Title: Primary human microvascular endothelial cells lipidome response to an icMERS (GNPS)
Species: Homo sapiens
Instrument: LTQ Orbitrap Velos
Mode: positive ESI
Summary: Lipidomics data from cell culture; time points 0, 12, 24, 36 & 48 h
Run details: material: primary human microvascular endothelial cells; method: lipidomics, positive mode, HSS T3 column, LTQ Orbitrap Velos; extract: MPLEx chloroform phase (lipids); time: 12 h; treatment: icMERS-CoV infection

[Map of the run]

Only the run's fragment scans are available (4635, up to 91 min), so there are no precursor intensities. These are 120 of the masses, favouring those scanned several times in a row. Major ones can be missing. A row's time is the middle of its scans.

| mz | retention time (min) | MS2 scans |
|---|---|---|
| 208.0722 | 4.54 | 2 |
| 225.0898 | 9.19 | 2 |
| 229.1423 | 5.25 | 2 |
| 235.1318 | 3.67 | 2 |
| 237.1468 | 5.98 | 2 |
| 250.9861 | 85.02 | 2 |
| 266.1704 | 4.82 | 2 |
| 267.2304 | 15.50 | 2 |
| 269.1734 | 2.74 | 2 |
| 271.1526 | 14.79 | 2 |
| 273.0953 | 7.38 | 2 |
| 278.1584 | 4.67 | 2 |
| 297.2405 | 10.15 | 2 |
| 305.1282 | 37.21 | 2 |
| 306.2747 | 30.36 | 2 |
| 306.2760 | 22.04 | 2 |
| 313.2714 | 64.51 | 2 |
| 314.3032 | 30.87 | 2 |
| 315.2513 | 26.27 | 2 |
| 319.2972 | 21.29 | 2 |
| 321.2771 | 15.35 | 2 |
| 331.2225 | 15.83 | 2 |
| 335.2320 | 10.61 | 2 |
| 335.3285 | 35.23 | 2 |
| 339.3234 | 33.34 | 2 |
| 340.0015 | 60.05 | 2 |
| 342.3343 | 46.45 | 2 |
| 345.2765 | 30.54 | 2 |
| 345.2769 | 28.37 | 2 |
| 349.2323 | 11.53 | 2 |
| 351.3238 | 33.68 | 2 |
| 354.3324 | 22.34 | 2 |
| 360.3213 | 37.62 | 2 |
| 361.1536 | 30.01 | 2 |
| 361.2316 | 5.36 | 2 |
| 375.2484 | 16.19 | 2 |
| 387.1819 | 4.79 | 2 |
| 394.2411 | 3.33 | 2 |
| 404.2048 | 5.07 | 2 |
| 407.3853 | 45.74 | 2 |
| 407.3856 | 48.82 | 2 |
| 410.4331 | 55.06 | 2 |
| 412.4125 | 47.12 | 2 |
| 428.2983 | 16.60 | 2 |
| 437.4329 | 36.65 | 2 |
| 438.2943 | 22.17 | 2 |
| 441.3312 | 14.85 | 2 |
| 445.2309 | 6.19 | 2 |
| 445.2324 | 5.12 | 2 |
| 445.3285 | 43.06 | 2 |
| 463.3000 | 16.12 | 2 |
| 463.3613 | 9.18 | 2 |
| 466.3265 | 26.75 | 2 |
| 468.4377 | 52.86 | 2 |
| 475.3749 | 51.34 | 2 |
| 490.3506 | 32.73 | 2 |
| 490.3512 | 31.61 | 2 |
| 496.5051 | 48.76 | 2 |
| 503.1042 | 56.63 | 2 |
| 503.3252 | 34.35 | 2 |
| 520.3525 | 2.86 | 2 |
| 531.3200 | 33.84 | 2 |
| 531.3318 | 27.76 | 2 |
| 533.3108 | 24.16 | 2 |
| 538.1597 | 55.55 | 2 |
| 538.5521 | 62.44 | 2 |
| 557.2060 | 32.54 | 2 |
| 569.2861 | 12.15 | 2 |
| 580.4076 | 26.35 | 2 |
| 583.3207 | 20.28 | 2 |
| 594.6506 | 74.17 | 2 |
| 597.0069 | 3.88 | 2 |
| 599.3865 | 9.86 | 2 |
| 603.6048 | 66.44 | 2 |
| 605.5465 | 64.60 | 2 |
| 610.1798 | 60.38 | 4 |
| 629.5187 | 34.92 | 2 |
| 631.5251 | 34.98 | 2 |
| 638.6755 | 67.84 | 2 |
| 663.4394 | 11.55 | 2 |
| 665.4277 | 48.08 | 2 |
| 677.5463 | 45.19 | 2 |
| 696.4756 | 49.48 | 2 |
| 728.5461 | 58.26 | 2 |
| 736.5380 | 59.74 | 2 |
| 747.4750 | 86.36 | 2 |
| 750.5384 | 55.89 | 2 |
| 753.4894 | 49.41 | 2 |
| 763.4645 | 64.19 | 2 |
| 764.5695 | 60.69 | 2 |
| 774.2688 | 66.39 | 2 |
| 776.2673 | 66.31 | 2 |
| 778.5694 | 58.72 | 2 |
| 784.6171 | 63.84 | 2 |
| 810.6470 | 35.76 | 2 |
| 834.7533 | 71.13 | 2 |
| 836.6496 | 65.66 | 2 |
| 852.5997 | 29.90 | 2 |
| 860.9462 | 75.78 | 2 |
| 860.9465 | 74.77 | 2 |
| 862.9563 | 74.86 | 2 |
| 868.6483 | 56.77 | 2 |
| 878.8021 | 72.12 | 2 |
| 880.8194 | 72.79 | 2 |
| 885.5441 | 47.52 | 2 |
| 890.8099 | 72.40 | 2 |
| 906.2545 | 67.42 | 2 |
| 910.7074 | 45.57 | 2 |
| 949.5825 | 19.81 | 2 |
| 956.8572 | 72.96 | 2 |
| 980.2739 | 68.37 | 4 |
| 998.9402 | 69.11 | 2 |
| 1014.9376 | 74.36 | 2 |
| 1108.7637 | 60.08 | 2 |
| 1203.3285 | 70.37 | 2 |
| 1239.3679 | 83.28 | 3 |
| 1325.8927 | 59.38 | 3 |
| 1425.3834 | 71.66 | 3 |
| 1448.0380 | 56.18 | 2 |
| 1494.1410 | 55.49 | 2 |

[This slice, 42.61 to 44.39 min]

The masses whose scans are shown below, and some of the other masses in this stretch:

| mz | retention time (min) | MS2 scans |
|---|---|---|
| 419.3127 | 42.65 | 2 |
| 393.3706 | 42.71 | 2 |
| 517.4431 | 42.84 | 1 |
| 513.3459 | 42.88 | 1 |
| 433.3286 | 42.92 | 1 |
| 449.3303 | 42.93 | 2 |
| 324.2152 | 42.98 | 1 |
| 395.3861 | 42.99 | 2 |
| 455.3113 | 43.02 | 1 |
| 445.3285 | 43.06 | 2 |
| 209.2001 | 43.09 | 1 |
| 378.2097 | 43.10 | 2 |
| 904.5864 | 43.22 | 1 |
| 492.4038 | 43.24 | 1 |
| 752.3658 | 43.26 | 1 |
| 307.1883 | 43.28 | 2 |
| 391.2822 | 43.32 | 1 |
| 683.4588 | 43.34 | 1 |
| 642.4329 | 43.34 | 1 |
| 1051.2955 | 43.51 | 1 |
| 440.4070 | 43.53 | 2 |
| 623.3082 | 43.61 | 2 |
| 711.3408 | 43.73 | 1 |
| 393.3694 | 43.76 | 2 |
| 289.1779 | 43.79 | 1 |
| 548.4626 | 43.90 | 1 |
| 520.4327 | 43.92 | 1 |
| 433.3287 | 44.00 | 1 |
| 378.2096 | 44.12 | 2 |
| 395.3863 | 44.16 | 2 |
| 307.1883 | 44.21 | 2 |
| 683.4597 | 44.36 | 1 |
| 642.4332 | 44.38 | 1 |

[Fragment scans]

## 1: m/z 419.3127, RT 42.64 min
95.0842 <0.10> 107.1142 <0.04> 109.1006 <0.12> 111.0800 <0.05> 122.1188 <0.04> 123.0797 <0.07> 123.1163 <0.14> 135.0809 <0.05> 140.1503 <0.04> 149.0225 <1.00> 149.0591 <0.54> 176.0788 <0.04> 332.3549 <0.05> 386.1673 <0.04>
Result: Likely formula C26H42O4 ([M+H]+, ion C26H43O4+). A better scan would help confirm this.
Assigned peaks:
  95.0842: C7H11+
  109.1006: C8H13+
  111.0800: C7H11O+
  123.0797: C8H11O+
  123.1163: C9H15+
  149.0225: C8H5O3+
  149.0591: C9H9O2+

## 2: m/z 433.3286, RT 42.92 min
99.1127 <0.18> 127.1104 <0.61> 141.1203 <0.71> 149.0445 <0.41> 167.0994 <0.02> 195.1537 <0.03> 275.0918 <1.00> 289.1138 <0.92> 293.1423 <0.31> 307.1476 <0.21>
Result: Ion formula probably C27H45O4+. Some main peaks are unassigned, so the spectrum may be mixed.

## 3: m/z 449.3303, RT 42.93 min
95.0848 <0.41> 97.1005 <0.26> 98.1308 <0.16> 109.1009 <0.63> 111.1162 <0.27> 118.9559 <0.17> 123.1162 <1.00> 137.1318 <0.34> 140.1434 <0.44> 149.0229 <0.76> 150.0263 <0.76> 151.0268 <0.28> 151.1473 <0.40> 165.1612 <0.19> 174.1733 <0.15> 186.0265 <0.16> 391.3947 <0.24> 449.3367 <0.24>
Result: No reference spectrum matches. Formula: undetermined. Low-mass fragments fit 151.1473 C11H19+, 137.1318 C10H17+, 123.1162 C9H15+, 111.1162 C8H15+, 109.1009 C8H13+, 97.1005 C7H13+, 95.0848 C7H11+.

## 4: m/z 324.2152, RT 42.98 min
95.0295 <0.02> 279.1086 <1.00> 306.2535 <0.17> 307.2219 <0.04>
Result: Ion formula probably C18H30NO4+. A better scan would help confirm this. Some main peaks are unassigned, so the spectrum may be mixed.

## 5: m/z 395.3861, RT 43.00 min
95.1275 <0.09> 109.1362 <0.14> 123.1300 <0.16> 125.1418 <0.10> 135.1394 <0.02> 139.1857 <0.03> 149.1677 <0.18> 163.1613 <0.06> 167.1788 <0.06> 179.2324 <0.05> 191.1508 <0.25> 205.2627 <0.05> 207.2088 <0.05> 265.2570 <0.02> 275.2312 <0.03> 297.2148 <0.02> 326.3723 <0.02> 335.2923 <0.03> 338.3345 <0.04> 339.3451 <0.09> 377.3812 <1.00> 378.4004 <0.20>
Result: Ion formula probably C26H51O2+.

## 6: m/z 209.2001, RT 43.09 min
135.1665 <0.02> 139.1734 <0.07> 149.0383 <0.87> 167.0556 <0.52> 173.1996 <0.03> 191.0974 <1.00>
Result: Ion formula C13H25N2+; adduct and structure open. A better scan would help confirm this. Some main peaks are unassigned, so the spectrum may be mixed.

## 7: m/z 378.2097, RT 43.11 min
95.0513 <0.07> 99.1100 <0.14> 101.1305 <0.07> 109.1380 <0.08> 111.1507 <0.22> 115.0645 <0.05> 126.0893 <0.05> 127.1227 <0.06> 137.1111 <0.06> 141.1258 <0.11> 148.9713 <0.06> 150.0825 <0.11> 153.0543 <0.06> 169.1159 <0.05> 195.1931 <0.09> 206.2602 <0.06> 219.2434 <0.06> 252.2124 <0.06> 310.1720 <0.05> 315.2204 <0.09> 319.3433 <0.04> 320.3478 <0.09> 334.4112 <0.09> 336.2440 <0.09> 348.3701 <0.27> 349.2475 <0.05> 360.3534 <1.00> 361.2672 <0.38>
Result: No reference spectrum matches. Formula: undetermined. Low-mass fragments fit 153.0543 C8H9O3+, 127.1227 C7H15N2+.

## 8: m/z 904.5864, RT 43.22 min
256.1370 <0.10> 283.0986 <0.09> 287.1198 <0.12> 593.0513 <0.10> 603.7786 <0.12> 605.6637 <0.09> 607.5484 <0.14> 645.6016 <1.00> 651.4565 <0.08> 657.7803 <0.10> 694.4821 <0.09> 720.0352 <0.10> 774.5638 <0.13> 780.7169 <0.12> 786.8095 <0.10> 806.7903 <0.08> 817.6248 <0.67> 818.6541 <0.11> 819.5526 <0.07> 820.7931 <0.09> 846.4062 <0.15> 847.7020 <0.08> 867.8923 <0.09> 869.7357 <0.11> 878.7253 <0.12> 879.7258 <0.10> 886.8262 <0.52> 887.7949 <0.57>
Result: Tentatively the lipid PI 38:4 (C47H83O13P, [M+NH4]+).

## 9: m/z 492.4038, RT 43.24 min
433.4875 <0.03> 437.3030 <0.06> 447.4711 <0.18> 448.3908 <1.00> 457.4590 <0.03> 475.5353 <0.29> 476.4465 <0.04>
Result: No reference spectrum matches. Candidate ion formulas, none certain: C30H54NO4+, score 0.10.

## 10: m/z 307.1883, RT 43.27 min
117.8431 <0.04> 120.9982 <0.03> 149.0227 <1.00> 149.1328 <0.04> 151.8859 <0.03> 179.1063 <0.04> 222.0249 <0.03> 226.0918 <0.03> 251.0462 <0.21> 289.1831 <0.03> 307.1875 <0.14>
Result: Tentatively Dipentyl phthalate, CCCCCOC(=O)c1ccccc1C(=O)OCCCCC or a related isomer (C18H26O4, [M+H]+). Class: Benzene and substituted derivatives.
Assigned peaks:
  149.0227: C8H5O3+ loss of C10H22O
  179.1063: C11H15O2+ loss of C7H12O2
  307.1875: C18H27O4+ precursor

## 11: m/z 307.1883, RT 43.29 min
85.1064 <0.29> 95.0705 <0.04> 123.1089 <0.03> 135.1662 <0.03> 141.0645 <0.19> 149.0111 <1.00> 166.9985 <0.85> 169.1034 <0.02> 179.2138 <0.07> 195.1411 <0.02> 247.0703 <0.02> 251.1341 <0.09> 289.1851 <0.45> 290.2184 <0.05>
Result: Ion formula C18H27O4+; adduct and structure open. A better scan would help confirm this. Some main peaks are unassigned, so the spectrum may be mixed.

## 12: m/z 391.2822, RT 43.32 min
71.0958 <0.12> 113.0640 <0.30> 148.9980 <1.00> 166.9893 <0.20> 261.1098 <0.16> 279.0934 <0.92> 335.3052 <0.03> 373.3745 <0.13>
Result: Ion formula probably C24H39O4+. A better scan would help confirm this. Some main peaks are unassigned, so the spectrum may be mixed.

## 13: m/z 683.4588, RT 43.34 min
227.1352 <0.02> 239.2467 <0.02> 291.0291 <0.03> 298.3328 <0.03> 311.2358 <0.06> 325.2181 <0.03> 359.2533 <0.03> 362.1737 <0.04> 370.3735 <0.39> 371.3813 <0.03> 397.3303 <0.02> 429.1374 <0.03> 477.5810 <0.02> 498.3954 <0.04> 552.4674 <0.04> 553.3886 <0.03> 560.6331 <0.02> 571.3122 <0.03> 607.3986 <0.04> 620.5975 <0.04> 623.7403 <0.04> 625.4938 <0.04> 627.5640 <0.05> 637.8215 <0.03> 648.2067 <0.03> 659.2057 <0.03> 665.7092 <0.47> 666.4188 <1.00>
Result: Ion formula C40H63N2O7+; adduct and structure open. This ion alone may not settle the call.

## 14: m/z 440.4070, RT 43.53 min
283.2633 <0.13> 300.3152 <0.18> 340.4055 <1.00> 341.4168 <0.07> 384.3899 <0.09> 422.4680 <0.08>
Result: Ion formula probably C27H54NO3+.

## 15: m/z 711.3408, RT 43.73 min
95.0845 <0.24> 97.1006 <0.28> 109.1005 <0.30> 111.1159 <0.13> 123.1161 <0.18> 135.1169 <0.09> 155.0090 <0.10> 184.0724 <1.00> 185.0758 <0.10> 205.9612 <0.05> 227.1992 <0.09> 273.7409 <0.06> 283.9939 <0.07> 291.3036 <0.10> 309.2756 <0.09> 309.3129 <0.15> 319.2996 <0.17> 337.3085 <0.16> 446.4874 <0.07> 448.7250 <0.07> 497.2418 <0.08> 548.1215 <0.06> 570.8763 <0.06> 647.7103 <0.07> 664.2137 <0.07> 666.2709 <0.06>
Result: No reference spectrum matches. Formula: undetermined. Low-mass fragments fit 135.1169 C10H15+, 123.1161 C9H15+, 111.1159 C8H15+, 109.1005 C8H13+, 97.1006 C7H13+, 95.0845 C7H11+.

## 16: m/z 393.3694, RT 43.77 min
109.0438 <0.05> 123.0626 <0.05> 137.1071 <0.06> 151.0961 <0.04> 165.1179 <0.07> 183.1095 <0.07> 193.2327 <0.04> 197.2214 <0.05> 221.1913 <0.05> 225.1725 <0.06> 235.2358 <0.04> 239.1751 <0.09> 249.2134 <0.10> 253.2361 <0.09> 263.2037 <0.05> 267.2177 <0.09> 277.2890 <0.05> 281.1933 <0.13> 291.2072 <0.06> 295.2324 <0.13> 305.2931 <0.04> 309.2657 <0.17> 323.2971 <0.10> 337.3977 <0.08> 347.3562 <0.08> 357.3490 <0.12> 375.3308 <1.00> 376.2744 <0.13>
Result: Ion formula probably C26H49O2+. A better scan would help confirm this. Some main peaks are unassigned, so the spectrum may be mixed.

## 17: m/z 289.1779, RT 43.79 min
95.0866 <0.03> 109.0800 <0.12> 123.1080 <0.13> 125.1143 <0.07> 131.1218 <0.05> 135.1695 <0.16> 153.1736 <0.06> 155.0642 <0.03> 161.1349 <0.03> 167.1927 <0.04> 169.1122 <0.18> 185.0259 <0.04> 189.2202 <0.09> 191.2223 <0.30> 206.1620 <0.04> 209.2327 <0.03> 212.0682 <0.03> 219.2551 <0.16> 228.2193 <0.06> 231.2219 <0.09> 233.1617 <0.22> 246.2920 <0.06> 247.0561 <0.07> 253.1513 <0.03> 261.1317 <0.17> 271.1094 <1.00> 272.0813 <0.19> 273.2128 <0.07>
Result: Ion formula probably C18H25O3+. A better scan would help confirm this. Some main peaks are unassigned, so the spectrum may be mixed.

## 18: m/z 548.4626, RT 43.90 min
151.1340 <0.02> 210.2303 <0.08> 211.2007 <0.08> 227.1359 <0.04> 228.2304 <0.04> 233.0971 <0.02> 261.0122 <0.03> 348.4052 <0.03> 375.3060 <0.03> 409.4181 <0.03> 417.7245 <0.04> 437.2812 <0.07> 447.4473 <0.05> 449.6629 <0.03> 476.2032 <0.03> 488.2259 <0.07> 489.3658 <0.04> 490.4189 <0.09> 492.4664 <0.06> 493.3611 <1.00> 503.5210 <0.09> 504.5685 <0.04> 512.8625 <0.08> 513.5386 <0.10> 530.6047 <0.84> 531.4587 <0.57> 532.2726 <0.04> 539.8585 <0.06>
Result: Ion formula probably C34H62NO4+. A better scan would help confirm this. Some main peaks are unassigned, so the spectrum may be mixed.

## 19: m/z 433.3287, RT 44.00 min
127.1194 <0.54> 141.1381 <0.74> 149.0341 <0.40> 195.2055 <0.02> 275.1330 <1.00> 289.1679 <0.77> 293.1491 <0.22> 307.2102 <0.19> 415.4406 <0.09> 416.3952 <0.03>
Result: Ion formula probably C27H45O4+. A better scan would help confirm this. Some main peaks are unassigned, so the spectrum may be mixed.

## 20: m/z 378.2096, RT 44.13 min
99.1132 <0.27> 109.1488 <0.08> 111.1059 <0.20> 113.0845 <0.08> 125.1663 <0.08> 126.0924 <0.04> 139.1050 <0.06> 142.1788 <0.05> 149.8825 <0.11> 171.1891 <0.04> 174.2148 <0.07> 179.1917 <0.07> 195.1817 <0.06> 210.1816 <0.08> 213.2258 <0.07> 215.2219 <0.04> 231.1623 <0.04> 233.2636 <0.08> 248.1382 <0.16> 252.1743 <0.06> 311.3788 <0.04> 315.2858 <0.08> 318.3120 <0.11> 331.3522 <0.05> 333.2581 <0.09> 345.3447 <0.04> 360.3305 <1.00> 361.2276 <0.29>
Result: Ion formula probably C17H32NO8+. A better scan would help confirm this.

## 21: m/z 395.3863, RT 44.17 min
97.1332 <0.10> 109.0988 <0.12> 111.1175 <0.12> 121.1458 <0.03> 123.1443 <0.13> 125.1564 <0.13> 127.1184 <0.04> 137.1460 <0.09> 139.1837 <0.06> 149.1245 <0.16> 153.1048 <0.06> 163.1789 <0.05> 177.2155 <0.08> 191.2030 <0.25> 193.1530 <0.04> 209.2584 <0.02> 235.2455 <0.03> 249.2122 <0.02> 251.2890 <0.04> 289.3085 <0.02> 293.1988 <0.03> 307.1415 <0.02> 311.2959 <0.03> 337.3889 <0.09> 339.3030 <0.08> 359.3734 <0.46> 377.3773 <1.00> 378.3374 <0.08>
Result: Likely formula C26H50O2 ([M+H]+, ion C26H51O2+).

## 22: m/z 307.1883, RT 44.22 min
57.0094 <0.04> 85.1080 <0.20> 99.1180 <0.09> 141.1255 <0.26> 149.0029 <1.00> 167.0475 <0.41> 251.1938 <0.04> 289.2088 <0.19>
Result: Ion formula C18H27O4+; adduct and structure open. A better scan would help confirm this. Some main peaks are unassigned, so the spectrum may be mixed.

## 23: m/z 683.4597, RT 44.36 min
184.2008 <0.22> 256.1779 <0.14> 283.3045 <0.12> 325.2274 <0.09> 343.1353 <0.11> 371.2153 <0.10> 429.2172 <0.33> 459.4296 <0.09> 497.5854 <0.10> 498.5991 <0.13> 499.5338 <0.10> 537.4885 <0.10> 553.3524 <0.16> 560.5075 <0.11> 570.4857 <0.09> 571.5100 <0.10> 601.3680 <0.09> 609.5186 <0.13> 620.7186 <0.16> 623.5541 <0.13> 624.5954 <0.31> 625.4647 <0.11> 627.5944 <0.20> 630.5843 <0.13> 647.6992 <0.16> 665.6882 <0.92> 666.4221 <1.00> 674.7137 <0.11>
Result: Ion formula C40H63N2O7+; adduct and structure open. This ion alone may not settle the call.

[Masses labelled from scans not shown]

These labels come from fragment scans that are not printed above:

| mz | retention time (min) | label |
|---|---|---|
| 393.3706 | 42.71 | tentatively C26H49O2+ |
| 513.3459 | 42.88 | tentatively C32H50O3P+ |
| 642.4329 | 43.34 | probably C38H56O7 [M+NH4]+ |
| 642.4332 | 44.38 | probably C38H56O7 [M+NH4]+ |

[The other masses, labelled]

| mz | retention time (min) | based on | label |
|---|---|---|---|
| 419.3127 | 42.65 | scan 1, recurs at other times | probably C26H42O4 [M+H]+ (perhaps background, or a peak's tail) |
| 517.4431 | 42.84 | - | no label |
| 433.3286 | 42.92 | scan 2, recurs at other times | tentatively C27H45O4+ (the spectrum may be mixed) (perhaps background, or a peak's tail) |
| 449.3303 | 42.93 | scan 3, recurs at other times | no label (perhaps background, or a peak's tail) |
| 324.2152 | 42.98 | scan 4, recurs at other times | tentatively C18H30NO4+ (the spectrum may be mixed) (perhaps background, or a peak's tail) |
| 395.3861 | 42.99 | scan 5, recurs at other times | tentatively C26H51O2+ (perhaps background, or a peak's tail) |
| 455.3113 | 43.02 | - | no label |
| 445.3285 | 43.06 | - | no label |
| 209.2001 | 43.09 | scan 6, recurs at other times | probably C13H25N2+ (the spectrum may be mixed) (perhaps background, or a peak's tail) |
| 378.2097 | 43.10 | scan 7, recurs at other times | no label (perhaps background, or a peak's tail) |
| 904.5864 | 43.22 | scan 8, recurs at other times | tentatively PI 38:4, C47H83O13P [M+NH4]+ (perhaps background, or a peak's tail) |
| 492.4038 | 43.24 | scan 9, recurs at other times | no label (perhaps background, or a peak's tail) |
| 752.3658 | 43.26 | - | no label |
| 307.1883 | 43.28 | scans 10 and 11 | tentatively Dipentyl phthalate or an isomer, C18H26O4 [M+H]+, usually a lab contaminant |
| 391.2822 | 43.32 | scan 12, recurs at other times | tentatively C24H39O4+ (the spectrum may be mixed) (perhaps background, or a peak's tail) |
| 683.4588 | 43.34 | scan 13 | probably C40H63N2O7+ |
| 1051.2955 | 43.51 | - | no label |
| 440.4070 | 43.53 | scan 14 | tentatively C27H54NO3+ |
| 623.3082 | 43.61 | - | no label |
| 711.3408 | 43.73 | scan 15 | no label |
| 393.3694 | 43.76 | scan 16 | tentatively C26H49O2+ (the spectrum may be mixed) |
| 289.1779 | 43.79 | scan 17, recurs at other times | tentatively C18H25O3+ (the spectrum may be mixed) (perhaps background, or a peak's tail) |
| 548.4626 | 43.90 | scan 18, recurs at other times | tentatively C34H62NO4+ (the spectrum may be mixed) (perhaps background, or a peak's tail) |
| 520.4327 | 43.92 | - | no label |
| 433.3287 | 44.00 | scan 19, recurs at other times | tentatively C27H45O4+ (the spectrum may be mixed) (perhaps background, or a peak's tail) |
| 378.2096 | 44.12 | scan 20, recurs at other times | tentatively C17H32NO8+ (perhaps background, or a peak's tail) |
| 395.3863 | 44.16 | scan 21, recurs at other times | probably C26H50O2 [M+H]+ (perhaps background, or a peak's tail) |
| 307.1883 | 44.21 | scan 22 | probably C18H27O4+ (the spectrum may be mixed) |
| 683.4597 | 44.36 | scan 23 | probably C40H63N2O7+ |